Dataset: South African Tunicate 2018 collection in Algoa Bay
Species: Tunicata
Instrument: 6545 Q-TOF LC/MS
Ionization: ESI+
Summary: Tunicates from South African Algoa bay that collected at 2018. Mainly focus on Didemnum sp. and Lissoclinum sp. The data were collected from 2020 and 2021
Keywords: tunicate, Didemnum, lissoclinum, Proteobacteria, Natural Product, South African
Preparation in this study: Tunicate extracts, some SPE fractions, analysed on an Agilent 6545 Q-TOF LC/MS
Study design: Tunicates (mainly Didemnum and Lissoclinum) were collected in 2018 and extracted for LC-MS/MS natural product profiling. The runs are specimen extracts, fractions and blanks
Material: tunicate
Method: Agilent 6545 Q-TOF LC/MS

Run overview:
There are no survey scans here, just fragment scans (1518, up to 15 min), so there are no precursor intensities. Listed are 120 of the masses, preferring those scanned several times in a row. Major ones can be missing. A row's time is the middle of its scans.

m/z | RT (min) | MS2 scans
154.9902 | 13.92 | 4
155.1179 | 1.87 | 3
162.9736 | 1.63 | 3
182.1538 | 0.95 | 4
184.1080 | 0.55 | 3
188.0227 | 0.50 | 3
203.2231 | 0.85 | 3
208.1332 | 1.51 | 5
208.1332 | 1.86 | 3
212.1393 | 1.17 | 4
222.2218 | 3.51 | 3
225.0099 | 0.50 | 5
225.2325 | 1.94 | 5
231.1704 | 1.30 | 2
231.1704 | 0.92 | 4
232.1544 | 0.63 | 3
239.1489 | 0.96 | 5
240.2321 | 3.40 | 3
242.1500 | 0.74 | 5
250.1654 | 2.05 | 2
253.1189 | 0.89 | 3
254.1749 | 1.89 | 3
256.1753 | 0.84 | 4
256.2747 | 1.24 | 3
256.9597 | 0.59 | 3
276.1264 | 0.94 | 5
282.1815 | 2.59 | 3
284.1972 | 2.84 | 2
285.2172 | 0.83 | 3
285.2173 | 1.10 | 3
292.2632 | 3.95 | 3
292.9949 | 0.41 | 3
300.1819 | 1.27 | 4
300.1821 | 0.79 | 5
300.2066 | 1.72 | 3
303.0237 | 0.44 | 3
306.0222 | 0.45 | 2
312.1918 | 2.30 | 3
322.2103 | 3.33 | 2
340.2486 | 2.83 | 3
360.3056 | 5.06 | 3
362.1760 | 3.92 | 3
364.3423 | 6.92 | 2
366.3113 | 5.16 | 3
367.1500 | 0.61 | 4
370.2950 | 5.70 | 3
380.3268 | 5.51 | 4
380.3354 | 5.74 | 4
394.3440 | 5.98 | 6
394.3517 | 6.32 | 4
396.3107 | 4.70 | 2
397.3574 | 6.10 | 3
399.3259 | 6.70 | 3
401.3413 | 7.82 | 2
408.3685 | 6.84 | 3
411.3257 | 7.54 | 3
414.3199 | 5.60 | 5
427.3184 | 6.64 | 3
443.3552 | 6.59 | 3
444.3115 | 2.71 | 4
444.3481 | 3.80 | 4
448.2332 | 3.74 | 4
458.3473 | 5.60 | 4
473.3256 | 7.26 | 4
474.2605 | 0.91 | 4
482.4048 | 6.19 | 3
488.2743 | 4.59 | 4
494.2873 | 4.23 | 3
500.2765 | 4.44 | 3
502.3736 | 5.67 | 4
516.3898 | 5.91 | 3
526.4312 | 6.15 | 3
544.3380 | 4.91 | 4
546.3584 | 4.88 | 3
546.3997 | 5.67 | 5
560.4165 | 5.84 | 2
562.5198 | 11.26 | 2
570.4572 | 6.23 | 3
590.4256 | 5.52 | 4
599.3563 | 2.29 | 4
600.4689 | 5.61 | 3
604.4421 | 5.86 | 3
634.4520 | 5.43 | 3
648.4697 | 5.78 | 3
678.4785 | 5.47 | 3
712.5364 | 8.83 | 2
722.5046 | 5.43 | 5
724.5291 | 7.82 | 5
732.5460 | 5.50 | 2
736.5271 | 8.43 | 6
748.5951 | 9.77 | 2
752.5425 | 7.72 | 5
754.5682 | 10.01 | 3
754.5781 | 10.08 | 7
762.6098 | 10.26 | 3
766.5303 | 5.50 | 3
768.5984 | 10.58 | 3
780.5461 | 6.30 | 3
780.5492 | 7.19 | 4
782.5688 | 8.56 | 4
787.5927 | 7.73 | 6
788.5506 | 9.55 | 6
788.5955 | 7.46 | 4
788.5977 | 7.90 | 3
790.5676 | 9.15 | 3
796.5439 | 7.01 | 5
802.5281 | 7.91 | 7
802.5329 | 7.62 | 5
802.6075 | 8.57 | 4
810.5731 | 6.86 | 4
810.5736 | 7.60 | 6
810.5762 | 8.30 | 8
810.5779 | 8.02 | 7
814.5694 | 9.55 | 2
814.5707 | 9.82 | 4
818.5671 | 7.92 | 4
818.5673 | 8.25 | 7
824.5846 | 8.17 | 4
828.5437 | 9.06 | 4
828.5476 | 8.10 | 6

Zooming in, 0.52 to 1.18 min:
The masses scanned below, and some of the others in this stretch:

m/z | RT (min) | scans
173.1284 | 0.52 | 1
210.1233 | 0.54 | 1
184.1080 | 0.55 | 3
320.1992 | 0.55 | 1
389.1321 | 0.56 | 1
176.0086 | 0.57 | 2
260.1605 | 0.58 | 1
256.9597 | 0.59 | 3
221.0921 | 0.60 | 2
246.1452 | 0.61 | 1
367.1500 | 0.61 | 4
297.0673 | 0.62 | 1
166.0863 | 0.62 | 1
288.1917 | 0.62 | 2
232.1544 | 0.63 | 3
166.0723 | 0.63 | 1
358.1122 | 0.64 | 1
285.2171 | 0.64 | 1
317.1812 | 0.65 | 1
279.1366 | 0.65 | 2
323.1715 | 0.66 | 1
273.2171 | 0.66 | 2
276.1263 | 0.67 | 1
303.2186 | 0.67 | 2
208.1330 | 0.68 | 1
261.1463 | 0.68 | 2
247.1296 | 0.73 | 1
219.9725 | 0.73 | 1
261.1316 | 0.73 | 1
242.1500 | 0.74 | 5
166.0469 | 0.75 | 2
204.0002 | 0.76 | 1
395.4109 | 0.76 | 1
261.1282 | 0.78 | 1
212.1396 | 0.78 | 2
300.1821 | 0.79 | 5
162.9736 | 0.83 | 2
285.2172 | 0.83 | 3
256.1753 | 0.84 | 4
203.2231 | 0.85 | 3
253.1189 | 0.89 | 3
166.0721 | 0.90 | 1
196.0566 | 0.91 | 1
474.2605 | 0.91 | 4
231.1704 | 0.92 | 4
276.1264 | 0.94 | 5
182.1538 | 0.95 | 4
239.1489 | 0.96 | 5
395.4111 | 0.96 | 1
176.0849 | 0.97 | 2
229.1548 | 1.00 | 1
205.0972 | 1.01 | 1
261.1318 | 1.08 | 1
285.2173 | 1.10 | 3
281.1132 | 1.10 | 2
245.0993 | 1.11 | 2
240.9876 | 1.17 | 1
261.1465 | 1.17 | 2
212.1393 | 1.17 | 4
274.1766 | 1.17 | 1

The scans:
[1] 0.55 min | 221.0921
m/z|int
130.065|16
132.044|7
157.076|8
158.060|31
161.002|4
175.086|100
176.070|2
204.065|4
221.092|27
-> Tentatively Oxindolylalanine, NC(CC1C(=O)Nc2ccccc21)C(=O)O (C11H12N2O3, [M+H]+).
Assigned peaks:
  m/z 221.092 C11H13N2O3+ precursor
  m/z 204.065 C11H10NO3+ (loss of NH3)
  m/z 175.086 C10H11N2O+ (loss of CH2O2)
  m/z 158.060 C10H8NO+ (loss of CH5NO2)
  m/z 157.076 C10H9N2+ (loss of CH2O2 + H2O)
  m/z 132.044 C8H6NO+ (loss of C3H7NO2)
  m/z 130.065 C9H8N+ (loss of C2H5NO3)
Possible structures for C11H12N2O3 [M+H]+ (probability):
  Oxindolylalanine, NC(CC1C(=O)Nc2ccccc21)C(=O)O (64%)
  O=C(O)C1CC2c3ccccc3NOC2N1 (4%)
  2-(3-amino-2-oxo-3,4-dihydro-1H-quinolin-4-yl)acetic acid, NC1C(=O)Nc2ccccc2C1CC(=O)O (4%)
  O=C(O)C1CC2(O)c3ccccc3NC2N1 (3%)
  something else (25%)

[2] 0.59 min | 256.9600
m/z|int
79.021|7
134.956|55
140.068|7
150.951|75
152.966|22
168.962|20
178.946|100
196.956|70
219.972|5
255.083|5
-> Likely inorganic or metal-containing ion.

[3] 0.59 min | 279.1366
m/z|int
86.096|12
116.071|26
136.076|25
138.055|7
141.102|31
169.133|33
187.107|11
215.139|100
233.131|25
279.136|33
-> Ion formula probably C14H19N2O4+.

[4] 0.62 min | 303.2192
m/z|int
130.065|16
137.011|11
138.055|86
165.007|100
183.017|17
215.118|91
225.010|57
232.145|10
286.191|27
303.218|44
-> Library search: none. No confident formula. By mass alone: 130.065 C9H8N+. Possible markers: 130.065 (indole methylene).

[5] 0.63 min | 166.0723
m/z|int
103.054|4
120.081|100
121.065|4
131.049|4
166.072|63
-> Ion formula probably C6H8N5O+. Some main peaks are unassigned, so the spectrum may be mixed.

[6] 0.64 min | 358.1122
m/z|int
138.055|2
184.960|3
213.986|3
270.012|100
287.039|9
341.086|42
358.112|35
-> Likely formula C15H24BrN3O2 ([M+H]+, ion C15H25BrN3O2+).
Assigned peaks:
  m/z 358.112 C15H25BrN3O2+ precursor
  m/z 341.086 C15H22BrN2O2+ (loss of NH3)
  m/z 287.039 C11H16BrN2O2+ (loss of C4H9N)
  m/z 270.012 C11H13BrNO2+ (loss of C4H12N2)
Possible structures for C15H24BrN3O2 [M+H]+ (probability):
  NCCCCNCCCNC(=O)COc1ccc(Br)cc1 (in silico) (13%)
  COc1ccc(Br)c(C(=O)NCCCNCCCCN)c1 (in silico) (7%)
  something else (80%)

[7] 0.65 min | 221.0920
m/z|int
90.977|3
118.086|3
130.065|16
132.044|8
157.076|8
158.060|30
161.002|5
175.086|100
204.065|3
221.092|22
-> Tentatively Oxindolylalanine, NC(CC1C(=O)Nc2ccccc21)C(=O)O (C11H12N2O3, [M+H]+).
Assigned peaks:
  m/z 221.092 C11H13N2O3+ precursor
  m/z 175.086 C10H11N2O+ (loss of CH2O2)
  m/z 158.060 C10H8NO+ (loss of CH5NO2)
  m/z 157.076 C10H9N2+ (loss of CH2O2 + H2O)
  m/z 132.044 C8H6NO+ (loss of C3H7NO2)
  m/z 130.065 C9H8N+ (loss of C2H5NO3)
Possible structures for C11H12N2O3 [M+H]+ (probability):
  Oxindolylalanine, NC(CC1C(=O)Nc2ccccc21)C(=O)O (64%)
  O=C(O)C1CC2c3ccccc3NOC2N1 (4%)
  2-(3-amino-2-oxo-3,4-dihydro-1H-quinolin-4-yl)acetic acid, NC1C(=O)Nc2ccccc2C1CC(=O)O (4%)
  O=C(O)C1CC2(O)c3ccccc3NC2N1 (3%)
  something else (25%)

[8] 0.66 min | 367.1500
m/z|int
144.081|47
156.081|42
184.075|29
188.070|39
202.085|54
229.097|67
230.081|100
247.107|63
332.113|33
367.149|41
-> [M+H]+ of C17H22N2O7; probably 1-beta-D-Glucopyranosyl-L-tryptophan, NC(Cc1cn(C2OC(CO)C(O)C(O)C2O)c2ccccc12)C(=O)O or a near isomer.
Assigned peaks:
  m/z 367.149 C17H23N2O7+ precursor
  m/z 332.113 C17H18NO6+ (loss of H2O + NH3)
  m/z 247.107 C13H15N2O3+
  m/z 230.081 C13H12NO3+
  m/z 229.097 C13H13N2O2+
  m/z 202.085 C12H12NO2+
  m/z 188.070 C11H10NO2+
  m/z 184.075 C12H10NO+
  m/z 156.081 C11H10N+
  m/z 144.081 C10H10N+

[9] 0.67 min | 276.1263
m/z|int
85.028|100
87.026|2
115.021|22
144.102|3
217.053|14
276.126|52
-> Ion formula probably C12H22NO4S+.
Assigned peaks:
  m/z 276.126 C12H22NO4S+ precursor
  m/z 217.053 C9H13O4S+ (loss of C3H9N)
  m/z 115.021 C5H7OS+
  m/z 85.028 C4H5O2+

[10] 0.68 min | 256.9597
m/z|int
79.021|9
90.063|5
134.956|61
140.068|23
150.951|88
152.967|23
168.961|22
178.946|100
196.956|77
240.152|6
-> Likely inorganic or metal-containing ion.

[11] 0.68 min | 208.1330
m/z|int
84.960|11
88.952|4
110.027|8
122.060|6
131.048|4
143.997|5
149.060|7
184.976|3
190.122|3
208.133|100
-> Ion formula C12H18NO2+; adduct and structure open.

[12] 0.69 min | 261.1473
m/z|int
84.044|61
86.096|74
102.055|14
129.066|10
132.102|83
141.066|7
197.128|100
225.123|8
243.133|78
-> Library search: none. No confident formula. By mass alone: 86.096 C5H12N+, 84.044 C4H6NO+. Possible markers: 86.096 (leucine or isoleucine immonium), 84.044 (glutamate or glutamine fragment).

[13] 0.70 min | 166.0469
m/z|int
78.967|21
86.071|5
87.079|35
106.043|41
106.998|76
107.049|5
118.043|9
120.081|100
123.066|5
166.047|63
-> Ion formula C4H12N3S2+; adduct and structure open. Class: Organic disulfides.
Assigned peaks:
  m/z 166.047 C4H12N3S2+ precursor
  m/z 118.043 C3H8N3S+ (loss of CH4S)
  m/z 106.998 C3H7S2+ (loss of CH5N3)
  m/z 86.071 C3H8N3+ (loss of CH4S2)
  m/z 78.967 CH3S2+ (loss of C3H9N3)

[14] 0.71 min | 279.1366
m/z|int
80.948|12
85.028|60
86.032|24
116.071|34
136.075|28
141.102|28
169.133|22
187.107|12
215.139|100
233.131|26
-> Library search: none. Formula candidates: C11H23N2O4S+, score 0.79. The first would be C11H22N2O4S as [M+H]+. If C11H23N2O4S+: peaks explained: 233.131 C10H21N2O2S+, 215.139 C10H19N2O3+, 187.107 C8H15N2O3+, 169.133 C9H17N2O+, 141.102 C7H13N2O+, 136.075 C8H10NO+, 116.071 C5H10NO2+, 85.028 C4H5O2+. Neutral losses: CH2O2 to 233.131.

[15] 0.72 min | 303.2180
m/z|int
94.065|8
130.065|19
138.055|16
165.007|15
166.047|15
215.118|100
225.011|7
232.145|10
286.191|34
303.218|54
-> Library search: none. Formula candidates: C17H27N4O+, score 0.88. The first would be C17H26N4O as [M+H]+. If C17H27N4O+: assigned ions: 286.191 C17H24N3O+, 232.145 C13H18N3O+, 215.118 C13H15N2O+, 130.065 C9H8N+, 94.065 C6H8N+. Neutral losses: NH3 to 286.191.

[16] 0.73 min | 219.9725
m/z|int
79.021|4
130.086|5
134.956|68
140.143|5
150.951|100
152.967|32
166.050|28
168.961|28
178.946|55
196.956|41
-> Likely inorganic or metal-containing ion.

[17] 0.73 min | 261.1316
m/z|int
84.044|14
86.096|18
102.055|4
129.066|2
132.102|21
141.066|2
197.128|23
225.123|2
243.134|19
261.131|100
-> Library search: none. No confident formula. By mass alone: 141.066 C6H9N2O2+, 132.102 C6H14NO2+, 129.066 C5H9N2O2+, 102.055 C4H8NO2+, 86.096 C5H12N+, 84.044 C4H6NO+. Possible markers: 86.096 (leucine or isoleucine immonium), 84.044 (glutamate or glutamine fragment).

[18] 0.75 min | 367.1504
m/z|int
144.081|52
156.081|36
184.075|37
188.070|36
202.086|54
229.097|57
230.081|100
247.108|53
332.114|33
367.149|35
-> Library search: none. Formula candidates: C17H23N2O7+, score 0.85. The first would be C17H22N2O7 as [M+H]+. If C17H23N2O7+: fragment formulas: 332.114 C17H18NO6+, 247.108 C13H15N2O3+, 230.081 C13H12NO3+, 229.097 C13H13N2O2+, 202.086 C12H12NO2+, 188.070 C11H10NO2+, 184.075 C12H10NO+, 156.081 C11H10N+, 144.081 C10H10N+. Neutral losses: H2O + NH3 to 332.114.

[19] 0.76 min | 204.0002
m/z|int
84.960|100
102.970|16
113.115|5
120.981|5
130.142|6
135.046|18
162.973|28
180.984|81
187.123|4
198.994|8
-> Likely inorganic or metal-containing ion.

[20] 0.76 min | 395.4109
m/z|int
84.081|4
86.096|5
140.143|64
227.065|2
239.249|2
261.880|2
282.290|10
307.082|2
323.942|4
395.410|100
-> Likely HALS: 61260-55-7, CC1(C)CC(NCCCCCCNC2CC(C)(C)NC(C)(C)C2)CC(C)(C)N1 (C24H50N4, [M+H]+).
Assigned peaks:
  m/z 395.410 C24H51N4+ precursor
  m/z 282.290 C17H36N3+
  m/z 140.143 C9H18N+ (piece *C1CC(C)(C)NC(C)(C)C1)
  m/z 86.096 C5H12N+
  m/z 84.081 C5H10N+ tetrahydropyridinium (piperidine type)
Possible structures for C24H50N4 [M+H]+ (probability):
  HALS: 61260-55-7, CC1(C)CC(NCCCCCCNC2CC(C)(C)NC(C)(C)C2)CC(C)(C)N1 (72%)
  CC1NC(C)(C)CC(NCCCCCCNC2CC(C)(C)NC(C)C2C)C1C (5%)
  something else (23%)

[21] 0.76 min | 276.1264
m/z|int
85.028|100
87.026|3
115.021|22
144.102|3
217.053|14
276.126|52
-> Ion formula probably C12H22NO4S+.
Assigned peaks:
  m/z 276.126 C12H22NO4S+ precursor
  m/z 217.053 C9H13O4S+ (loss of C3H9N)
  m/z 115.021 C5H7OS+
  m/z 85.028 C4H5O2+

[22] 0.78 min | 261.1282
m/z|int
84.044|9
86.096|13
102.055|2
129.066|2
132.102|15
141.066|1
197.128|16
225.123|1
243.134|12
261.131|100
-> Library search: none. No confident formula. By mass alone: 141.066 C6H9N2O2+, 132.102 C6H14NO2+, 129.066 C5H9N2O2+, 102.055 C4H8NO2+, 86.096 C5H12N+, 84.044 C4H6NO+. Possible markers: 86.096 (leucine or isoleucine immonium), 84.044 (glutamate or glutamine fragment).

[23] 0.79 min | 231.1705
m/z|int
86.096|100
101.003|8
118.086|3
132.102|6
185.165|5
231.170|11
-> [M+H]+ of C11H22N2O3; a weak lead is H-Ile-Val-OH, CCC(C)C(N)C(=O)NC(C(=O)O)C(C)C or something close to it.
Assigned peaks:
  m/z 231.170 C11H23N2O3+ precursor
  m/z 185.165 C10H21N2O+ (loss of CH2O2)
  m/z 132.102 C6H14NO2+ (loss of C5H9NO)
  m/z 86.096 C5H12N+

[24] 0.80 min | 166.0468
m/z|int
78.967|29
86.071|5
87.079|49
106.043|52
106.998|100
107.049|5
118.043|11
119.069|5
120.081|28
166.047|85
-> Tentatively 2-[2-(methyldisulfanyl)ethyl]guanidine, CSSCCN=C(N)N (C4H11N3S2, [M+H]+).
Assigned peaks:
  m/z 166.047 C4H12N3S2+ precursor
  m/z 118.043 C3H8N3S+ (loss of CH4S)
  m/z 106.998 C3H7S2+ (loss of CH5N3)
  m/z 86.071 C3H8N3+ (loss of CH4S2)
  m/z 78.967 CH3S2+ (loss of C3H9N3)
Possible structures for C4H11N3S2 [M+H]+ (probability):
  2-[2-(methyldisulfanyl)ethyl]guanidine, CSSCCN=C(N)N (67%)
  something else (33%)

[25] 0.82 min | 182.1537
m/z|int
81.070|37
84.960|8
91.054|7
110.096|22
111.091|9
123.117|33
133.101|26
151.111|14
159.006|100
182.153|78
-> Ion formula C11H20NO+; adduct and structure open.
Assigned peaks:
  m/z 182.153 C11H20NO+ precursor
  m/z 151.111 C10H15O+ (loss of CH5N)
  m/z 133.101 C10H13+
  m/z 123.117 C9H15+ (loss of C2H5NO)
  m/z 110.096 C7H12N+ (loss of C4H8O)
  m/z 91.054 C7H7+
  m/z 81.070 C6H9+

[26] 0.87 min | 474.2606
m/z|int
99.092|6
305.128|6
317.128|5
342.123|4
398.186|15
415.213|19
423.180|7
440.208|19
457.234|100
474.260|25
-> Likely formula C26H31N7O2 ([M+H]+, ion C26H32N7O2+).
Assigned peaks:
  m/z 474.260 C26H32N7O2+ precursor
  m/z 457.234 C26H29N6O2+ (loss of NH3)
  m/z 415.213 C25H27N4O2+ (loss of CH5N3)
  m/z 342.123 C21H16N3O2+
  m/z 317.128 C20H17N2O2+
  m/z 305.128 C19H17N2O2+
  m/z 99.092 C5H11N2+

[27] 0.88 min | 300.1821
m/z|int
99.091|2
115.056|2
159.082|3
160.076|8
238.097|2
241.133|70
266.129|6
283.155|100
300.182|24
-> Likely formula C16H21N5O ([M+H]+, ion C16H22N5O+).
Assigned peaks:
  m/z 300.182 C16H22N5O+ precursor
  m/z 283.155 C16H19N4O+ (loss of NH3)
  m/z 241.133 C15H17N2O+ (loss of CH5N3)
  m/z 160.076 C10H10NO+
Possible structures for C16H21N5O [M+H]+ (probability):
  N=C(N)NCCCCC1=NCCc2c1[nH]c1cc(O)ccc21 (in silico) (11%)
  N=C(N)NCCCCC1=NCCc2c1[nH]c1ccc(O)cc21 (in silico) (3%)
  something else (86%)

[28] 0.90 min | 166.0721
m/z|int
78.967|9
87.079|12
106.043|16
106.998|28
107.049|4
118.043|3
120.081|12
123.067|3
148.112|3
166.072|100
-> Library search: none. No confident formula. Neutral losses: C3H9N to 106.998. By mass alone: 120.081 C8H10N+. Possible markers: 120.081 (phenylalanine immonium).

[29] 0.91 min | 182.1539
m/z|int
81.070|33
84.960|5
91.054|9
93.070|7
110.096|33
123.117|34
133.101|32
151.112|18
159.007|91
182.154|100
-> Ion formula C11H20NO+; adduct and structure open.
Assigned peaks:
  m/z 182.154 C11H20NO+ precursor
  m/z 151.112 C10H15O+ (loss of CH5N)
  m/z 133.101 C10H13+
  m/z 123.117 C9H15+ (loss of C2H5NO)
  m/z 110.096 C7H12N+ (loss of C4H8O)
  m/z 93.070 C7H9+ (loss of C4H11NO)
  m/z 91.054 C7H7+
  m/z 81.070 C6H9+

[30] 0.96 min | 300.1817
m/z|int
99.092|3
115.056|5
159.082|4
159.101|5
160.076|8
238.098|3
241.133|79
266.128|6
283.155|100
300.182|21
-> Likely formula C16H21N5O ([M+H]+, ion C16H22N5O+).
Assigned peaks:
  m/z 300.182 C16H22N5O+ precursor
  m/z 283.155 C16H19N4O+ (loss of NH3)
  m/z 241.133 C15H17N2O+ (loss of CH5N3)
  m/z 160.076 C10H10NO+
Possible structures for C16H21N5O [M+H]+ (probability):
  N=C(N)NCCCCC1=NCCc2c1[nH]c1cc(O)ccc21 (in silico) (11%)
  N=C(N)NCCCCC1=NCCc2c1[nH]c1ccc(O)cc21 (in silico) (3%)
  something else (86%)

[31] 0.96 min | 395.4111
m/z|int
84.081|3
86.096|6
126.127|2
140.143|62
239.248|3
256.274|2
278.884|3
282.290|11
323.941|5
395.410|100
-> Likely HALS: 61260-55-7, CC1(C)CC(NCCCCCCNC2CC(C)(C)NC(C)(C)C2)CC(C)(C)N1 (C24H50N4, [M+H]+).
Assigned peaks:
  m/z 395.410 C24H51N4+ precursor
  m/z 282.290 C17H36N3+
  m/z 239.248 C15H31N2+ (piece *CCCCCCNC1CC(C)(C)NC(C)(C)C1)
  m/z 140.143 C9H18N+ (piece *C1CC(C)(C)NC(C)(C)C1)
  m/z 86.096 C5H12N+
  m/z 84.081 C5H10N+ tetrahydropyridinium (piperidine type)
Possible structures for C24H50N4 [M+H]+ (probability):
  HALS: 61260-55-7, CC1(C)CC(NCCCCCCNC2CC(C)(C)NC(C)(C)C2)CC(C)(C)N1 (72%)
  CC1NC(C)(C)CC(NCCCCCCNC2CC(C)(C)NC(C)C2C)C1C (5%)
  something else (23%)

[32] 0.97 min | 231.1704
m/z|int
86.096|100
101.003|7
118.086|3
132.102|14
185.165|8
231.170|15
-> Likely formula C11H22N2O3 ([M+H]+, ion C11H23N2O3+).
Assigned peaks:
  m/z 231.170 C11H23N2O3+ precursor
  m/z 185.165 C10H21N2O+ (loss of CH2O2)
  m/z 132.102 C6H14NO2+ (loss of C5H9NO)
  m/z 86.096 C5H12N+
Possible structures for C11H22N2O3 [M+H]+ (probability):
  Leucylvaline, CC(C)CC(N)C(=O)NC(C(=O)O)C(C)C (14%)
  2-(3-isobutylureido)-3-methylpentanoic acid, CCC(C)C(NC(=O)NCC(C)C)C(=O)O (5%)
  2-(butylcarbamoylamino)-4-methylpentanoic acid, CCCCNC(=O)NC(CC(C)C)C(=O)O (3%)
  something else (78%)

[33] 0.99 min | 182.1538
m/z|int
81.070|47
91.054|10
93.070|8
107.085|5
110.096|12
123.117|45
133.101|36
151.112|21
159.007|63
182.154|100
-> Ion formula C11H20NO+; adduct and structure open.
Assigned peaks:
  m/z 182.154 C11H20NO+ precursor
  m/z 151.112 C10H15O+ (loss of CH5N)
  m/z 133.101 C10H13+
  m/z 123.117 C9H15+ (loss of C2H5NO)
  m/z 110.096 C7H12N+ (loss of C4H8O)
  m/z 107.085 C8H11+ (loss of C3H9NO)
  m/z 93.070 C7H9+ (loss of C4H11NO)
  m/z 91.054 C7H7+
  m/z 81.070 C6H9+

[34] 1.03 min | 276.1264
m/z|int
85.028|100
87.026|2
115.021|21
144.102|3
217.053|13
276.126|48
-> Ion formula probably C12H22NO4S+.
Assigned peaks:
  m/z 276.126 C12H22NO4S+ precursor
  m/z 217.053 C9H13O4S+ (loss of C3H9N)
  m/z 115.021 C5H7OS+
  m/z 85.028 C4H5O2+

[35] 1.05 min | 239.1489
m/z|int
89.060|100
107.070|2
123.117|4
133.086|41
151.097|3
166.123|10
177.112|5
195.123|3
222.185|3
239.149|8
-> Likely pentaethylene glycol, OCCOCCOCCOCCOCCO (C10H22O6, [M+H]+).
Assigned peaks:
  m/z 239.149 C10H23O6+ precursor
  m/z 177.112 C8H17O4+ (piece *CCOCCOCCOCCO)
  m/z 133.086 C6H13O3+ (piece *CCOCCOCCO)
  m/z 123.117 C9H15+
  m/z 89.060 C4H9O2+ (piece *CCOCCO)
Possible structures for C10H22O6 [M+H]+ (probability):
  pentaethylene glycol, OCCOCCOCCOCCOCCO (89%)
  something else (11%)

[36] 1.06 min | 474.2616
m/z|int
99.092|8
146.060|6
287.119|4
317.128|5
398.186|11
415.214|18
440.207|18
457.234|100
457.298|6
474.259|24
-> Likely formula C26H31N7O2 ([M+H]+, ion C26H32N7O2+).
Assigned peaks:
  m/z 474.259 C26H32N7O2+ precursor
  m/z 457.234 C26H29N6O2+ (loss of NH3)
  m/z 415.214 C25H27N4O2+ (loss of CH5N3)
  m/z 317.128 C20H17N2O2+
  m/z 146.060 C9H8NO+
  m/z 99.092 C5H11N2+

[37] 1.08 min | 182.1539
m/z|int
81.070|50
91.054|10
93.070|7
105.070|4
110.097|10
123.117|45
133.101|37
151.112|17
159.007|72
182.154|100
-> Ion formula C11H20NO+; adduct and structure open.
Assigned peaks:
  m/z 182.154 C11H20NO+ precursor
  m/z 151.112 C10H15O+ (loss of CH5N)
  m/z 133.101 C10H13+
  m/z 123.117 C9H15+ (loss of C2H5NO)
  m/z 110.097 C7H12N+ (loss of C4H8O)
  m/z 105.070 C8H9+
  m/z 93.070 C7H9+ (loss of C4H11NO)
  m/z 91.054 C7H7+
  m/z 81.070 C6H9+

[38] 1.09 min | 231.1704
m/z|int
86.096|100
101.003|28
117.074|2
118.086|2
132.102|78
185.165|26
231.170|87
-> Likely formula C11H22N2O3 ([M+H]+, ion C11H23N2O3+). Class: Carboxylic acids and derivatives.
Assigned peaks:
  m/z 231.170 C11H23N2O3+ precursor
  m/z 185.165 C10H21N2O+ (loss of CH2O2)
  m/z 132.102 C6H14NO2+ (loss of C5H9NO)
  m/z 86.096 C5H12N+
Possible structures for C11H22N2O3 [M+H]+ (probability):
  Valylleucine, CC(C)CC(NC(=O)C(N)C(C)C)C(=O)O (25%)
  ValylIsoleucine, CCC(C)C(NC(=O)C(N)C(C)C)C(=O)O (11%)
  Leucylvaline, CC(C)CC(N)C(=O)NC(C(=O)O)C(C)C (4%)
  something else (60%)

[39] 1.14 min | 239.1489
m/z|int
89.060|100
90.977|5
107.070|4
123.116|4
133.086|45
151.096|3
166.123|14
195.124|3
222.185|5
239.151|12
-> Likely pentaethylene glycol, OCCOCCOCCOCCOCCO (C10H22O6, [M+H]+).
Assigned peaks:
  m/z 239.151 C10H23O6+ precursor
  m/z 133.086 C6H13O3+ (piece *CCOCCOCCO)
  m/z 123.116 C9H15+
  m/z 89.060 C4H9O2+ (piece *CCOCCO)
Possible structures for C10H22O6 [M+H]+ (probability):
  pentaethylene glycol, OCCOCCOCCOCCOCCO (87%)
  something else (13%)

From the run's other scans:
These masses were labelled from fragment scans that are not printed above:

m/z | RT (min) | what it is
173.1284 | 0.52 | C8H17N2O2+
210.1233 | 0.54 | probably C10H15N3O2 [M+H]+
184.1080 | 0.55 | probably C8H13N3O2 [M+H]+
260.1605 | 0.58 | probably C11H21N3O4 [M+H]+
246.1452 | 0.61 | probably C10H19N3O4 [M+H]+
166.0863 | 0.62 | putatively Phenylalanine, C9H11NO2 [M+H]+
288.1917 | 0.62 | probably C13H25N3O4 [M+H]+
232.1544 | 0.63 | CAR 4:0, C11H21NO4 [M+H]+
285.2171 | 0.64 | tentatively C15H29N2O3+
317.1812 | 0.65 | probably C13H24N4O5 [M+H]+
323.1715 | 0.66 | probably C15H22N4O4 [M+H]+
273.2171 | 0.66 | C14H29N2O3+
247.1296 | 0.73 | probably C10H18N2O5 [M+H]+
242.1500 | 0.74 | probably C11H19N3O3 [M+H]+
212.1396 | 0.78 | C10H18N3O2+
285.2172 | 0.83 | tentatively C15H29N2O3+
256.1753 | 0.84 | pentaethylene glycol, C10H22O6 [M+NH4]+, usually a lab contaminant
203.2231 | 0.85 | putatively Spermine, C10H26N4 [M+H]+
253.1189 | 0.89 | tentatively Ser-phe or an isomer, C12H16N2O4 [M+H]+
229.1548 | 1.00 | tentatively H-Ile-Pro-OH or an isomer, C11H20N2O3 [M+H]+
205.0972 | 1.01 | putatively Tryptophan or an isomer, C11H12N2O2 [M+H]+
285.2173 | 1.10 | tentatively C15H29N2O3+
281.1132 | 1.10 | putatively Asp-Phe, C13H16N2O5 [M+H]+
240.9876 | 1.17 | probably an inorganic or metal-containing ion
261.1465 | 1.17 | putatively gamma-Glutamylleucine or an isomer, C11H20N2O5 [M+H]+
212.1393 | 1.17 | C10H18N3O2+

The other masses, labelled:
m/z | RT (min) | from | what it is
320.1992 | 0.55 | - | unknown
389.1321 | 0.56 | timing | probably [M+Na]+ of the molecule that gives 367.1500 (likely 1-beta-D-Glucopyranosyl-L-tryptophan or an isomer)
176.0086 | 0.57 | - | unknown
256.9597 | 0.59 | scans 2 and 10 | probably an inorganic or metal-containing ion
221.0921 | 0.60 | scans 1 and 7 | tentatively Oxindolylalanine, C11H12N2O3 [M+H]+
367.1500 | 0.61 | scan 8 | likely 1-beta-D-Glucopyranosyl-L-tryptophan or an isomer, C17H22N2O7 [M+H]+
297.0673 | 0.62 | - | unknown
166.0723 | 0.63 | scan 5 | tentatively C6H8N5O+ (the spectrum may be mixed)
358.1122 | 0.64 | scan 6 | probably C15H24BrN3O2 [M+H]+
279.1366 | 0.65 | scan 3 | tentatively C14H19N2O4+
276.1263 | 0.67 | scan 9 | tentatively C12H22NO4S+
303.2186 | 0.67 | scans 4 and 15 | unknown
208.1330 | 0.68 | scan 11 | probably C12H18NO2+
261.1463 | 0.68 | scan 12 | unknown
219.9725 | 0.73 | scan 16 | probably an inorganic or metal-containing ion
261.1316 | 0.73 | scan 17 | unknown
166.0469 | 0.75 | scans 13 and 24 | tentatively 2-[2-(methyldisulfanyl)ethyl]guanidine, C4H11N3S2 [M+H]+
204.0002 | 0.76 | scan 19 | probably an inorganic or metal-containing ion
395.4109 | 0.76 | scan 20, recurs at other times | likely HALS: 61260-55-7, C24H50N4 [M+H]+, usually a lab contaminant (perhaps background, or a peak's tail)
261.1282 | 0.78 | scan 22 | unknown
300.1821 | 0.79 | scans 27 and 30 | probably C16H21N5O [M+H]+
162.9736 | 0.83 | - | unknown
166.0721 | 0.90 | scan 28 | unknown
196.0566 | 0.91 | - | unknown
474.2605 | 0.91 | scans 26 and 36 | probably C26H31N7O2 [M+H]+
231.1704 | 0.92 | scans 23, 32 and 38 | tentatively H-Ile-Val-OH or an isomer, C11H22N2O3 [M+H]+
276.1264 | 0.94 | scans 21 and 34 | tentatively C12H22NO4S+
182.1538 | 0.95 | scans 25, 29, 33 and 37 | C11H20NO+
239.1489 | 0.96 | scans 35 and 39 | likely pentaethylene glycol, C10H22O6 [M+H]+, usually a lab contaminant
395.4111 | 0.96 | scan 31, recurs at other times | likely HALS: 61260-55-7, C24H50N4 [M+H]+, usually a lab contaminant (perhaps background, or a peak's tail)
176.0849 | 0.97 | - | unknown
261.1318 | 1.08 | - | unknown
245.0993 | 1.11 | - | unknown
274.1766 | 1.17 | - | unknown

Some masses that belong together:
- At 0.61 min, 2 masses probably come from one molecule, likely 1-beta-D-Glucopyranosyl-L-tryptophan or an isomer (C17H22N2O7): 367.1500 [M+H]+ and 389.1321 [M+Na]+.